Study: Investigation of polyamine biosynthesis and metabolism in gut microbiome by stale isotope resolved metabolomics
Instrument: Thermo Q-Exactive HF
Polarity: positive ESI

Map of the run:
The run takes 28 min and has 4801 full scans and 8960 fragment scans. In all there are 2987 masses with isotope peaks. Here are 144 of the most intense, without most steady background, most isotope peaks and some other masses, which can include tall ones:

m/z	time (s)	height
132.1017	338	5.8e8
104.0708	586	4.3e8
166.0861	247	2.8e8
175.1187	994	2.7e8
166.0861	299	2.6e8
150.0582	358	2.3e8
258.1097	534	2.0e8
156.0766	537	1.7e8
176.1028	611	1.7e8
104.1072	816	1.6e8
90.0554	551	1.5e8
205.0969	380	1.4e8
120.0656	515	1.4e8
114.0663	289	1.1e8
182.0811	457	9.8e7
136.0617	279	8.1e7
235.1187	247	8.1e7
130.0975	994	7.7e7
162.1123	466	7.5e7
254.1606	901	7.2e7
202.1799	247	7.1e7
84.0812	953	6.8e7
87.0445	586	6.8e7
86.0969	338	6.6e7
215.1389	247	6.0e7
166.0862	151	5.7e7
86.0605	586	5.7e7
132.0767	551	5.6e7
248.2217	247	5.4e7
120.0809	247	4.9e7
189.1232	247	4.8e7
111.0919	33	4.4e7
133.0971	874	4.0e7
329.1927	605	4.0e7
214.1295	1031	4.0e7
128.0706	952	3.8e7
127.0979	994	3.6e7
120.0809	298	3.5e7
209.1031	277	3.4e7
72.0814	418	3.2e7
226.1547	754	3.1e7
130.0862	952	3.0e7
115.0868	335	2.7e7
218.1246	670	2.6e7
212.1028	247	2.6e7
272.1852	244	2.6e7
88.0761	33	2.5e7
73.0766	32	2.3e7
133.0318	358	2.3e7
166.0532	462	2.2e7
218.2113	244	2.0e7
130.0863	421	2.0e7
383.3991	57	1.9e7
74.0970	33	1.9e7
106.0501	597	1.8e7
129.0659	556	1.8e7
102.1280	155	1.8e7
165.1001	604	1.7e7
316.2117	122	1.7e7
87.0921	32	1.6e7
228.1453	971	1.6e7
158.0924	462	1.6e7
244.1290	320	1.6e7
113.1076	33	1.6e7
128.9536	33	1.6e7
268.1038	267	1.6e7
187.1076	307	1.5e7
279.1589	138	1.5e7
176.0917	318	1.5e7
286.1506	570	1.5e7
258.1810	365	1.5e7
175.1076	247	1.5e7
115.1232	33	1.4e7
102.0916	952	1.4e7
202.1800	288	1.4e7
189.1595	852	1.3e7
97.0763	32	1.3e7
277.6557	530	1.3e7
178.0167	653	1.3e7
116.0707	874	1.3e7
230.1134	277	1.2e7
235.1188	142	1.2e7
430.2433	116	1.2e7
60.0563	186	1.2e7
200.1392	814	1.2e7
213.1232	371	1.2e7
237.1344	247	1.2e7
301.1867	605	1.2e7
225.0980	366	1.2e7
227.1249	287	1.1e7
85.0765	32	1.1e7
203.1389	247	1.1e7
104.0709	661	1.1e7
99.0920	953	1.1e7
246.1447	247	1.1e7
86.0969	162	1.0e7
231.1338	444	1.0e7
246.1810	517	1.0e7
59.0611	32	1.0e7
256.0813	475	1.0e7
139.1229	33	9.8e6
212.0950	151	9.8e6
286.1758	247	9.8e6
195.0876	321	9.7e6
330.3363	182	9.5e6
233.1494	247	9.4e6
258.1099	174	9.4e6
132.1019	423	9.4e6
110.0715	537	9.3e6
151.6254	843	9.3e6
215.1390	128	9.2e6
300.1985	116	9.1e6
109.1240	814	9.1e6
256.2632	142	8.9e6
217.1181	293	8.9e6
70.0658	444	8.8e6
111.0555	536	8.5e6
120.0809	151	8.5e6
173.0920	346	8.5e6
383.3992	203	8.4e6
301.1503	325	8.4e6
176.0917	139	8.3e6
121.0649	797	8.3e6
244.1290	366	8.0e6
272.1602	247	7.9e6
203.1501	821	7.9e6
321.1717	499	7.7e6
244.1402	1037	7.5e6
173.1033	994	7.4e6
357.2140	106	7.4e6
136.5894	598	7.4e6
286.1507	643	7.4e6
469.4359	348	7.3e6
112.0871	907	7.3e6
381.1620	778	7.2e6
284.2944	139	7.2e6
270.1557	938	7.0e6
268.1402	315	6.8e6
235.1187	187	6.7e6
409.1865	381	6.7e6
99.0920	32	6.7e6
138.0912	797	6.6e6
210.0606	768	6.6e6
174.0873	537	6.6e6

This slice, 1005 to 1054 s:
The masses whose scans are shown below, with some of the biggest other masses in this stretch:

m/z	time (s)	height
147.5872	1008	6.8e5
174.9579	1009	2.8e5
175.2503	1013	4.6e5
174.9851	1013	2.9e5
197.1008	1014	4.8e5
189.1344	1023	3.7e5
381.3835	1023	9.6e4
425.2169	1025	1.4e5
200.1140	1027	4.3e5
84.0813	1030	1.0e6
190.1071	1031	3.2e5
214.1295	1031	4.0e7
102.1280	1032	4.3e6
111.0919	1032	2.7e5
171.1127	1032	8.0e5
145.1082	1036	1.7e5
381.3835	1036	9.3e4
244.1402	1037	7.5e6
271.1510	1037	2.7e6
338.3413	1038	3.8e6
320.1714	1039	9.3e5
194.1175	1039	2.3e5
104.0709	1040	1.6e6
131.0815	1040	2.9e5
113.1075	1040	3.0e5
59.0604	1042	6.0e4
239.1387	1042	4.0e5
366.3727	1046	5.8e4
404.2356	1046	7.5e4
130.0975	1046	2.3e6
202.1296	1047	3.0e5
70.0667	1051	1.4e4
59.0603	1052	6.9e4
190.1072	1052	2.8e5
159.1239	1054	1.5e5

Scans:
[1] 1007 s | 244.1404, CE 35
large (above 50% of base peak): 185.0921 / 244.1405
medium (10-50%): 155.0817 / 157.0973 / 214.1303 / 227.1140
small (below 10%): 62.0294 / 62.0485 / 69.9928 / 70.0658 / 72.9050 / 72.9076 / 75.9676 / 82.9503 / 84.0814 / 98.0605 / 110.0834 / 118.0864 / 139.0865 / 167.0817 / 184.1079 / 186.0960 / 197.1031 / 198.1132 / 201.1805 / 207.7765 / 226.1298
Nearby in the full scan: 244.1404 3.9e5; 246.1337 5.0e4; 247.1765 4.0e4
Likely formula C9H17N5O3 ([M+H]+, ion C9H18N5O3+).
Candidates for C9H17N5O3 [M+H]+, with the chance of each: N=C(N)NCCCC1NC(=O)C(CO)NC1=O (in silico) 0.11 | other 0.89

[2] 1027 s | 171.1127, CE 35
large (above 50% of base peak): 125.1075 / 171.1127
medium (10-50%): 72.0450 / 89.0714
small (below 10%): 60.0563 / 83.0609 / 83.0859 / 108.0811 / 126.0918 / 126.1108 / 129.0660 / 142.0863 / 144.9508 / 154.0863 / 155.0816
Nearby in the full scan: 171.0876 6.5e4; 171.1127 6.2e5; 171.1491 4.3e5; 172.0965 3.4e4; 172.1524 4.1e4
Ion formula C8H15N2O2+; adduct and structure open.

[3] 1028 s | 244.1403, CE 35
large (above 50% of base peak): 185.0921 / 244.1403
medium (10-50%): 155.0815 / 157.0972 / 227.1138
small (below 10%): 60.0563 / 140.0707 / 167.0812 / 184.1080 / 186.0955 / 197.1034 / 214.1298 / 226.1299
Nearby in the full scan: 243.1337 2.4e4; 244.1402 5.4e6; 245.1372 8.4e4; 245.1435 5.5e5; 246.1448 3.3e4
Likely formula C9H17N5O3 ([M+H]+, ion C9H18N5O3+). Likely class: Carboxylic acids and derivatives.
Candidates for C9H17N5O3 [M+H]+, with the chance of each: N=C(N)NCCCC1NC(=O)C(CO)NC1=O (in silico) 0.11 | other 0.89

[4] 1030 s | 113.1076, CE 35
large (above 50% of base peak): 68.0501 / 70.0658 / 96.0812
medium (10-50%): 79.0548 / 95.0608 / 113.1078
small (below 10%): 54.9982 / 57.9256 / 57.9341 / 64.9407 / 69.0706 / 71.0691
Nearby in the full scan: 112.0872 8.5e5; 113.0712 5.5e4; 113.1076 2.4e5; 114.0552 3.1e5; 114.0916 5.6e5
Ion formula C6H13N2+; adduct and structure open.

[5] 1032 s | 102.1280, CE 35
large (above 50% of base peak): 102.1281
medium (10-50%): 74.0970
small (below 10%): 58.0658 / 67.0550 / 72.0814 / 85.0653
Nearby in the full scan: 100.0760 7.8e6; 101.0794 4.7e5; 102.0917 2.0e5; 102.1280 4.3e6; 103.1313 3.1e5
Likely formula C6H15N ([M+H]+, ion C6H16N+).
Candidates for C6H15N [M+H]+, with the chance of each: Triethylamine, CCN(CC)CC 0.45 | other 0.55

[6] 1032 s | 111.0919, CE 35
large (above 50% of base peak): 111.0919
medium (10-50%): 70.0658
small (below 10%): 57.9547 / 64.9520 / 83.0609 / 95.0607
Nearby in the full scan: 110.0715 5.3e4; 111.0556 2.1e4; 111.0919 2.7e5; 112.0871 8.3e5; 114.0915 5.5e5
Ion formula C6H11N2+; adduct and structure open.

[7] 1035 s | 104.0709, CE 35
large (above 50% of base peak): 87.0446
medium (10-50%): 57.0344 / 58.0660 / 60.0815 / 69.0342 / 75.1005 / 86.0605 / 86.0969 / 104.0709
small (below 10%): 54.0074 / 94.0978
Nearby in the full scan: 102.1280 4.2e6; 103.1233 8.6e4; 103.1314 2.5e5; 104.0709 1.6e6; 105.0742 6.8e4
Likely formula C4H9NO2 ([M+H]+, ion C4H10NO2+).
Candidates for C4H9NO2 [M+H]+, with the chance of each: gamma-Aminobutyric acid, NCCCC(=O)O 0.18 | other 0.82

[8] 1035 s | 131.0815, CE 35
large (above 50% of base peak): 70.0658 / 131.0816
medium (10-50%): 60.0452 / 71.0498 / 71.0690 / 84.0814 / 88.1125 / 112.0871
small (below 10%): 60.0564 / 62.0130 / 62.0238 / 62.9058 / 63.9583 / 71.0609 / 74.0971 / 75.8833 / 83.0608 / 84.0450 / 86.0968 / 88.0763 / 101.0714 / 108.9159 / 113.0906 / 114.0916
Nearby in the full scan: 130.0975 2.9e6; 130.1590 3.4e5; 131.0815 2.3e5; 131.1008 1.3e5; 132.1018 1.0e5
Ion formula C5H11N2O2+; adduct and structure open.

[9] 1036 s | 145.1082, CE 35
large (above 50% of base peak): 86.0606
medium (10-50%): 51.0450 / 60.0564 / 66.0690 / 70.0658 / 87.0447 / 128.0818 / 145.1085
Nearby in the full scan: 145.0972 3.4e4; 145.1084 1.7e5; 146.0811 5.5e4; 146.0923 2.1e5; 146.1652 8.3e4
Likely formula C5H12N4O ([M+H]+, ion C5H13N4O+).
Candidates for C5H12N4O [M+H]+, with the chance of each: 4-guanidinobutanamide, NC(=O)CCCN=C(N)N 0.39 | other 0.61

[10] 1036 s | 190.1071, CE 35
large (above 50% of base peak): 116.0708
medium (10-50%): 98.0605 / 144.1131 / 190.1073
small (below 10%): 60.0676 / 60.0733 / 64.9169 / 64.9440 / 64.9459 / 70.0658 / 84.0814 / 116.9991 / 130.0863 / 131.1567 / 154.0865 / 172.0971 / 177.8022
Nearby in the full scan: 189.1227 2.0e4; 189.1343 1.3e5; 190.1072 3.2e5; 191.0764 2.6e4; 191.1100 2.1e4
Ion formula C8H16NO4+; adduct and structure open.

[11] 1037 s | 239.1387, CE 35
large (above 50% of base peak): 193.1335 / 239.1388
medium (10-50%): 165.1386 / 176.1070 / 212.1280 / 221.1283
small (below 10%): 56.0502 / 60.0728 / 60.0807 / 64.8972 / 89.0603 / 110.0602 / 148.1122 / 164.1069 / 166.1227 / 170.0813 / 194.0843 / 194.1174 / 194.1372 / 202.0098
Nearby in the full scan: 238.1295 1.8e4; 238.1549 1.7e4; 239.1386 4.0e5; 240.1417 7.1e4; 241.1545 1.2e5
Ion formula C12H19N2O3+; adduct and structure open. Likely class: Carboxylic acids and derivatives.

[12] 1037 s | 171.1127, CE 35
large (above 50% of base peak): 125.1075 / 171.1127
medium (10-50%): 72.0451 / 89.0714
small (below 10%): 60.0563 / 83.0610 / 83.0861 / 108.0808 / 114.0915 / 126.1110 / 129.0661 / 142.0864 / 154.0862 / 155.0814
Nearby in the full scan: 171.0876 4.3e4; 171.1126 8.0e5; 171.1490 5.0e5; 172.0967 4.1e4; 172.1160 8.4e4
Ion formula C8H15N2O2+; adduct and structure open.

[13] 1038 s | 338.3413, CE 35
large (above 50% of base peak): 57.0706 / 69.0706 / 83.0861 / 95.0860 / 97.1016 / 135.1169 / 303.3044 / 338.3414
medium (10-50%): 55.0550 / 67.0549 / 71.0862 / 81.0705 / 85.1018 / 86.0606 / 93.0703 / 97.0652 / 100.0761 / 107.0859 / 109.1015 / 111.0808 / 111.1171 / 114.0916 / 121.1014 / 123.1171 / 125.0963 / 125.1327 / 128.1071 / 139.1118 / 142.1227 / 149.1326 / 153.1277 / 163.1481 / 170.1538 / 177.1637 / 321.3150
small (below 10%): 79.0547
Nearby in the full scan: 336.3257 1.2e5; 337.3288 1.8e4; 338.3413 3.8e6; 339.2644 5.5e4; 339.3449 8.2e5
Ion formula C22H44NO+; adduct and structure open.

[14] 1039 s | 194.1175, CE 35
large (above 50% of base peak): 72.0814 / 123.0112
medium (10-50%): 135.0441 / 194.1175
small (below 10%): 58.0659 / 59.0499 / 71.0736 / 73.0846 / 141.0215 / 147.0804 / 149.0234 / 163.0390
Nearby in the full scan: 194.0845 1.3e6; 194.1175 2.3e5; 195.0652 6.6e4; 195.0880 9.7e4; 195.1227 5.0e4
Ion formula C11H16NO2+; adduct and structure open.

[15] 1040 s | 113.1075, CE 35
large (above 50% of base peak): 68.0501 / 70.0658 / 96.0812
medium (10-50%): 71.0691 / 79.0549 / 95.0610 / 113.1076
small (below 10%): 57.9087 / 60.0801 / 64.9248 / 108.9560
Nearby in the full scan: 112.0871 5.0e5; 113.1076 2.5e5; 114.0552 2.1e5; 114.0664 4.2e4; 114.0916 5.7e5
Ion formula C6H13N2+; adduct and structure open.

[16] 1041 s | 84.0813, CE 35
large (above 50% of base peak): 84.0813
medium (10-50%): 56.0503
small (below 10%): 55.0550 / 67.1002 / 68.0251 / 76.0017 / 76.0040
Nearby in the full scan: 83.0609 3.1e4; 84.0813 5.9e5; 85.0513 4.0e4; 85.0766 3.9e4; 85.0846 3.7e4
Ion formula C5H10N+; adduct and structure open.
Candidates for C5H9N [M+H]+, with the chance of each: Pentanenitrile, CCCCC#N 0.13 | 2-Methylbutyronitrile, CCC(C)C#N 0.06 | 1,2,3,6-Tetrahydropyridine, C1=CCNCC1 0.05 | 2-methyl-1-azabicyclo[1.1.1]pentane, CC1C2CN1C2 0.05 | other 0.71

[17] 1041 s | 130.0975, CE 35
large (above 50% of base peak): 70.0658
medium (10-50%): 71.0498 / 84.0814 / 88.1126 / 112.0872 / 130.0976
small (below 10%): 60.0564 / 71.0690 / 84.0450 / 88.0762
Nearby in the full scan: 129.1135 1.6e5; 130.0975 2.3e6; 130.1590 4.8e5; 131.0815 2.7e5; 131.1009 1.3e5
Ion formula C5H12N3O+; adduct and structure open. May be an in-source fragment.

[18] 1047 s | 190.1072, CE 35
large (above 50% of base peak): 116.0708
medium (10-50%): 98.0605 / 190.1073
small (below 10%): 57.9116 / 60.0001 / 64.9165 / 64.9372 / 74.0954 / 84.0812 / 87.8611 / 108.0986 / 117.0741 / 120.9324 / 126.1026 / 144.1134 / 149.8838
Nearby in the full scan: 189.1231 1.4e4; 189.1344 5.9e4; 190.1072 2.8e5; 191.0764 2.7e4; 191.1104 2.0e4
Ion formula C8H16NO4+; adduct and structure open. A better scan would help confirm this.

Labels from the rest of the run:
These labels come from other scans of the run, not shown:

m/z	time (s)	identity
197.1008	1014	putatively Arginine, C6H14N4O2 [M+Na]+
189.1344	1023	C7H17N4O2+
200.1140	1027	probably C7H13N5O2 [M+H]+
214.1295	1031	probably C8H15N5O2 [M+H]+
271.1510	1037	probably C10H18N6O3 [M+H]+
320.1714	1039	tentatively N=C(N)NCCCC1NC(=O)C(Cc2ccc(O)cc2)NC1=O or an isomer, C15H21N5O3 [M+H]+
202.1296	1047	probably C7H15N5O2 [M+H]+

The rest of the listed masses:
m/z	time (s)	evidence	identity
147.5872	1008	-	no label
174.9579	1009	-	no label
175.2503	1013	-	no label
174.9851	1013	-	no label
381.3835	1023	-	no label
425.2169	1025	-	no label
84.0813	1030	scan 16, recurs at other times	C5H10N+ (perhaps background, or a peak's tail)
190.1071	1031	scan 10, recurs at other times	C8H16NO4+ (perhaps background, or a peak's tail)
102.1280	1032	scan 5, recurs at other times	probably C6H15N [M+H]+ (perhaps background, or a peak's tail)
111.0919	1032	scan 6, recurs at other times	C6H11N2+ (perhaps background, or a peak's tail)
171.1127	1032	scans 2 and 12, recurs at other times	C8H15N2O2+ (perhaps background, or a peak's tail)
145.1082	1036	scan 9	probably C5H12N4O [M+H]+
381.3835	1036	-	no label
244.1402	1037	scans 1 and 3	probably C9H17N5O3 [M+H]+
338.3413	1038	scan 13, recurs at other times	C22H44NO+ (perhaps background, or a peak's tail)
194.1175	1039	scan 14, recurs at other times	C11H16NO2+ (perhaps background, or a peak's tail)
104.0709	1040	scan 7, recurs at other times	probably C4H9NO2 [M+H]+ (perhaps background, or a peak's tail)
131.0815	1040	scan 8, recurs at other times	C5H11N2O2+ (perhaps background, or a peak's tail)
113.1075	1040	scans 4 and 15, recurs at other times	C6H13N2+ (perhaps background, or a peak's tail)
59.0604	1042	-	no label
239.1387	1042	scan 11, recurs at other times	C12H19N2O3+ (perhaps background, or a peak's tail)
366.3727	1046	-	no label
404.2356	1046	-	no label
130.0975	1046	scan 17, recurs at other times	C5H12N3O+ (perhaps background, or a peak's tail)
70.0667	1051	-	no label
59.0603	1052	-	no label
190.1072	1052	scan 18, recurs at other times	probably C8H16NO4+ (perhaps background, or a peak's tail)
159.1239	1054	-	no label